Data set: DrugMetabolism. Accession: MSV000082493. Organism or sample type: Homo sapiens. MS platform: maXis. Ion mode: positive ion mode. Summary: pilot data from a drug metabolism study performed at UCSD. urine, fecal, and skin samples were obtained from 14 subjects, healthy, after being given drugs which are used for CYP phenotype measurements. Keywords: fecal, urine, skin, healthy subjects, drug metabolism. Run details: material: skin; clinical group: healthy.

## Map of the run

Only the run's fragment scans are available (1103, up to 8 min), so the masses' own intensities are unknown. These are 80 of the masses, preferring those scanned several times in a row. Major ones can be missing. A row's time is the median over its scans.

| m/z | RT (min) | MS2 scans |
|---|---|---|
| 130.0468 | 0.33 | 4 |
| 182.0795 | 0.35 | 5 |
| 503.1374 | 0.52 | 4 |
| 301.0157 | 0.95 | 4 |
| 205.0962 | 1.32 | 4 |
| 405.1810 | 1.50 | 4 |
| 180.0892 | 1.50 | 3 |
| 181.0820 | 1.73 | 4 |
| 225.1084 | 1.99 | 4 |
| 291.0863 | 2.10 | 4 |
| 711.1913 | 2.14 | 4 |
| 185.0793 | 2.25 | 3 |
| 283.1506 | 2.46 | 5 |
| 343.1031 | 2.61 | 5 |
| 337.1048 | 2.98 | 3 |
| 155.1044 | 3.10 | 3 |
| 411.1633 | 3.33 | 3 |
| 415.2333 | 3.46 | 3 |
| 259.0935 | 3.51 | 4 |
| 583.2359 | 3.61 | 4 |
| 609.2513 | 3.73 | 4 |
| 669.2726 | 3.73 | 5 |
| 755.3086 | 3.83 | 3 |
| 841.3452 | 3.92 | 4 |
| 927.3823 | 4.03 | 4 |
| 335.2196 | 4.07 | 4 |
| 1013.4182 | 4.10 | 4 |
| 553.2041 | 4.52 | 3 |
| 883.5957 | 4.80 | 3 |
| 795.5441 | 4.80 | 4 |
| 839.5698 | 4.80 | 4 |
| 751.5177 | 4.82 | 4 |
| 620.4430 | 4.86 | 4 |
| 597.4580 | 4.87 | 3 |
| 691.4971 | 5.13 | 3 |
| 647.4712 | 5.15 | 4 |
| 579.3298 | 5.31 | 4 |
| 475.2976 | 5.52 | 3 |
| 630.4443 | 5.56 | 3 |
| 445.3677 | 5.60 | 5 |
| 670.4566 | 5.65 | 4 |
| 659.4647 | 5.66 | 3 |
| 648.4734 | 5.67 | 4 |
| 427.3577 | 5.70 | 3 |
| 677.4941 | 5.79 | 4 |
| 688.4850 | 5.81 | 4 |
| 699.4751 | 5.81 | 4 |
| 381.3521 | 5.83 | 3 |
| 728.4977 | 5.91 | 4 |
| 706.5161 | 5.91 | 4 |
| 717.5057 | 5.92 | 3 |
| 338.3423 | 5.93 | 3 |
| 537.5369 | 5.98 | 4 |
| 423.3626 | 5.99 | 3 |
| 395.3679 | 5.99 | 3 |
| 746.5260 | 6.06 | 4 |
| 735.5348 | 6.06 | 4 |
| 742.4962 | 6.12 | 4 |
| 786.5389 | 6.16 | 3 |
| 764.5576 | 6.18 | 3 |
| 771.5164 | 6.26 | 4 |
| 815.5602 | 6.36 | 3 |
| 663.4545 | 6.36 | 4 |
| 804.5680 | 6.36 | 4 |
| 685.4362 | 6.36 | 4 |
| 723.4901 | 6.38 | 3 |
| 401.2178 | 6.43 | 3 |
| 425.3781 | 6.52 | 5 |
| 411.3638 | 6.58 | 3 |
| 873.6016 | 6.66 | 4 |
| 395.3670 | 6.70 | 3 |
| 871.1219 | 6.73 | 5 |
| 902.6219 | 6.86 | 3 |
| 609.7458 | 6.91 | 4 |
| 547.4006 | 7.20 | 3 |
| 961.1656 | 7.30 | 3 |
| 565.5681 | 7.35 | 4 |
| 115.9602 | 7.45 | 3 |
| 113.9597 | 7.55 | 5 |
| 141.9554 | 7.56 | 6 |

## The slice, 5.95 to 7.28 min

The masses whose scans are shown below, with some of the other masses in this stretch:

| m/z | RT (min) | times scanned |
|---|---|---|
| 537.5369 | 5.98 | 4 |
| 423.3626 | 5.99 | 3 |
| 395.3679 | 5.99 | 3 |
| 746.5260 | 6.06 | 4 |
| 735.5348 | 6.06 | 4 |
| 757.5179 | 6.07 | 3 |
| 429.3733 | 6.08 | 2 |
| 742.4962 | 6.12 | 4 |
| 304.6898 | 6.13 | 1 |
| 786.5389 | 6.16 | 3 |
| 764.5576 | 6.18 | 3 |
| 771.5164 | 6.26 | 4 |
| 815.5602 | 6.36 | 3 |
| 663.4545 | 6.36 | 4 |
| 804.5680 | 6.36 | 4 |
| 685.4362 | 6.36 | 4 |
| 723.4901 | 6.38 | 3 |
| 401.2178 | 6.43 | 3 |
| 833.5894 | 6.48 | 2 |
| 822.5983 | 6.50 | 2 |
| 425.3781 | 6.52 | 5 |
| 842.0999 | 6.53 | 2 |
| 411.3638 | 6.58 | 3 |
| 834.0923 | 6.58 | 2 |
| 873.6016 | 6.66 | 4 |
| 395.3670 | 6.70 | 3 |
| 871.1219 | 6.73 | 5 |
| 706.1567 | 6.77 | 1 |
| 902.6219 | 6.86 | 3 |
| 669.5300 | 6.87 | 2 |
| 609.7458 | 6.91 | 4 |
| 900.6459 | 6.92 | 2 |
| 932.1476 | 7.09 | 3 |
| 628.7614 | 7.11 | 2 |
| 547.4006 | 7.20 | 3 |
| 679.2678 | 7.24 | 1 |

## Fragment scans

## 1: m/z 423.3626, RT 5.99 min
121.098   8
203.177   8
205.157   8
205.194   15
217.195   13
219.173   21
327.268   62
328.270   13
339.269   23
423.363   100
Ion C30H47O+, likely [M+H]+ of C30H46O; structure open. Confidence 0.85.
Fragment ions:
- m/z 203.177 C15H23+
- m/z 205.157 C14H21O+
- m/z 205.194 C15H25+
- m/z 217.195 C16H25+
- m/z 219.173 C15H23O+
- m/z 327.268 C23H35O+ (loss of C7H12)
- m/z 339.269 C24H35O+ (loss of C6H12)
- m/z 423.363 precursor

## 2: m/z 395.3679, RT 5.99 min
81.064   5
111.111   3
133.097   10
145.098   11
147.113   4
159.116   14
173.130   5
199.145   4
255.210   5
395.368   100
Ion formula probably C29H47+. This scan alone may not settle the call. Confidence 0.81.
Fragment ions:
- m/z 159.116 C12H15+
- m/z 173.130 C13H17+
- m/z 199.145 C15H19+
- m/z 255.210 C19H27+
- m/z 395.368 precursor

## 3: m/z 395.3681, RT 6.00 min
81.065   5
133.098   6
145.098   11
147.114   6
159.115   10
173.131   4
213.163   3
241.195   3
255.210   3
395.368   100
Ion formula probably C29H47+.

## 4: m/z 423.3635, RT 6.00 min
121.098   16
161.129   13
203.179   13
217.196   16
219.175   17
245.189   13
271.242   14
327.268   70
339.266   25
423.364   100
Ion C30H47O+, likely [M+H]+ of C30H46O; structure open. Confidence 0.83.
Fragment ions:
- m/z 203.179 C15H23+
- m/z 217.196 C16H25+
- m/z 219.175 C15H23O+
- m/z 245.189 C17H25O+
- m/z 271.242 C20H31+
- m/z 327.268 C23H35O+ (loss of C7H12)
- m/z 339.266 C24H35O+ (loss of C6H12)
- m/z 423.364 precursor

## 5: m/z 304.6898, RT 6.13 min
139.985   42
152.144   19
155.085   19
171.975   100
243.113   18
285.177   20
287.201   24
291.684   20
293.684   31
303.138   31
Formula: undetermined. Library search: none.

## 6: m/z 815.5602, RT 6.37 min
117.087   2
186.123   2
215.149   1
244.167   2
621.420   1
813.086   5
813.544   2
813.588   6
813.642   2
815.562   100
Ion formula probably C46H81NaO8P+. Another ion of the same compound would help confirm this.

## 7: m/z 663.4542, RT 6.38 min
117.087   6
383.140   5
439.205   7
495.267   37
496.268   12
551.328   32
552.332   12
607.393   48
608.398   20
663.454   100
Tris(2,4-di-tert-butylphenyl)phosphate, C42H63O4P, [M+H]+, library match (level 2). SMILES CC(C)(C)c1cc(C(C)(C)C)ccc1OP(=O)(Oc1ccc(C(C)(C)C)cc1C(C)(C)C)Oc1ccc(C(C)(C)C)cc1C(C)(C)C.
Fragment ions:
- m/z 383.140 C22H24O4P+
- m/z 439.205 C26H32O4P+
- m/z 495.267 C30H40O4P+
- m/z 551.328 C34H48O4P+
- m/z 607.393 C38H56O4P+ (loss of C4H8)
- m/z 663.454 precursor

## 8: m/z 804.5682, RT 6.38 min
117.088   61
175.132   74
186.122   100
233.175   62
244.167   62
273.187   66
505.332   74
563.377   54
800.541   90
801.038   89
Ion formula probably C45H79N3O7P+. Another ion of the same compound would help confirm this. Confidence 0.52.
Fragment ions:
- m/z 175.132 C9H19O3+
- m/z 186.122 C8H16N3O2+
- m/z 244.167 C16H22NO+
- m/z 563.377 C28H56N2O7P+

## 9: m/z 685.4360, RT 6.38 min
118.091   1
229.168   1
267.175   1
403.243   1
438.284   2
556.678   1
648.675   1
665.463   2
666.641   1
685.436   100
Elutes with scan 7, and together they fit one molecule, C42H63O4P, as [M+H]+ there and [M+Na]+ here. So this ion is probably C42H63NaO4P+.

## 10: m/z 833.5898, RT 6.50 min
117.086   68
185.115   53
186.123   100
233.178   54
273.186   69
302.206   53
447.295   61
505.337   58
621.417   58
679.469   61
Tentatively the lipid PC 40:7 (C48H82NO8P, [M+H]+). The selected precursor is its M+1 isotope peak. Confidence 0.59.

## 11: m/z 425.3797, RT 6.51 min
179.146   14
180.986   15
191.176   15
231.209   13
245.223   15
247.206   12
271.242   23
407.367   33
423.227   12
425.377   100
Ion formula probably C30H49O+.

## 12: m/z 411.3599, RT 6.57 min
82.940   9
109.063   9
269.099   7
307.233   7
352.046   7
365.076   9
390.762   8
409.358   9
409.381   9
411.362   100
Ion formula probably C29H47O+. This scan alone may not settle the call.

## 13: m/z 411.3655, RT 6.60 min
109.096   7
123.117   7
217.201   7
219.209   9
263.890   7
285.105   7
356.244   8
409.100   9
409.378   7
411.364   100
Ion formula probably C29H47O+. This scan alone may not settle the call.

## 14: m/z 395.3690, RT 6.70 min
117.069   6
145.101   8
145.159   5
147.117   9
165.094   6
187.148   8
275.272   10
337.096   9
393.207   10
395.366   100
Ion formula probably C29H47+. This scan alone may not settle the call.

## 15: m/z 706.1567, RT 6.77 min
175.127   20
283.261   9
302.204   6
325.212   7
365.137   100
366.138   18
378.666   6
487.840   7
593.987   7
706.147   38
Formula only (level 4): C33H30BrF2N7O4, [M+H]+.
Fragment ions:
- m/z 175.127 C10H17F2+
- m/z 706.147 precursor

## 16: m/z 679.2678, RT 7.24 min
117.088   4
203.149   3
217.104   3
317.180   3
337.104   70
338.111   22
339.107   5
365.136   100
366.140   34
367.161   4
Formula: undetermined. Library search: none.

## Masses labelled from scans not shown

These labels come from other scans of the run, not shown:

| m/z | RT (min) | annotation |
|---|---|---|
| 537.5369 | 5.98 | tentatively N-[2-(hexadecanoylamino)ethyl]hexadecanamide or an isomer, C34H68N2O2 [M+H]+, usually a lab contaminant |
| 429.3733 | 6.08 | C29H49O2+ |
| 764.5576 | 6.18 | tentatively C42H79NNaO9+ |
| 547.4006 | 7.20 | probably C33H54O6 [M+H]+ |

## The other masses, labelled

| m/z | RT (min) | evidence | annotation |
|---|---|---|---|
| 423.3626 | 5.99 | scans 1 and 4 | probably C30H46O [M+H]+ |
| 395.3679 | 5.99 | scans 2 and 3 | tentatively C29H47+ |
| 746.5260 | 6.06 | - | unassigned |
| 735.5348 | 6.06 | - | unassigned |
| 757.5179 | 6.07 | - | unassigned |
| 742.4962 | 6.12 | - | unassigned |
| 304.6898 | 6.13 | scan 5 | unassigned |
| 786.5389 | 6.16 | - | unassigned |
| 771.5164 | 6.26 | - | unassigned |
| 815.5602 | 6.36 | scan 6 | tentatively C46H81NaO8P+ |
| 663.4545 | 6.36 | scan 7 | putatively Tris(2,4-di-tert-butylphenyl)phosphate, C42H63O4P [M+H]+, usually a lab contaminant |
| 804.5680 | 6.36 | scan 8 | tentatively C45H79N3O7P+ |
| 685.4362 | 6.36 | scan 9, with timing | probably [M+Na]+ of the molecule that gives 663.4545 (putatively Tris(2,4-di-tert-butylphenyl)phosphate), usually a lab contaminant |
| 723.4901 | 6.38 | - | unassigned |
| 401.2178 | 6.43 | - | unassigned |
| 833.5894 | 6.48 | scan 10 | perhaps an isotope peak of C48H83NO8P+ |
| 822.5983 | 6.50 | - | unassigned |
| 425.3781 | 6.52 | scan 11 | tentatively C30H49O+ |
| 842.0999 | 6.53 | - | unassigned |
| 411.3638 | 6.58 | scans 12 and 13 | tentatively C29H47O+ |
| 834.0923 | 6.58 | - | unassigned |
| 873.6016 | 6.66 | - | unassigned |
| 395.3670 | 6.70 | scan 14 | tentatively C29H47+ |
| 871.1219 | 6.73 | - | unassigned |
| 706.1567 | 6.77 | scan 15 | probably C33H30BrF2N7O4 [M+H]+ |
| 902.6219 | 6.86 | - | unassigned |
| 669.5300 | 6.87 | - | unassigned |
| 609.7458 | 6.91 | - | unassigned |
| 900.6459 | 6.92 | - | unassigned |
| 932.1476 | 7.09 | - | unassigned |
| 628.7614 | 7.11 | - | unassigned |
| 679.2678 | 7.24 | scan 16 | unassigned |

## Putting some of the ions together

- At 6.36 min, 2 masses probably come from one molecule, putatively Tris(2,4-di-tert-butylphenyl)phosphate (C42H63O4P), usually a lab contaminant: 663.4545 [M+H]+ and 685.4362 [M+Na]+.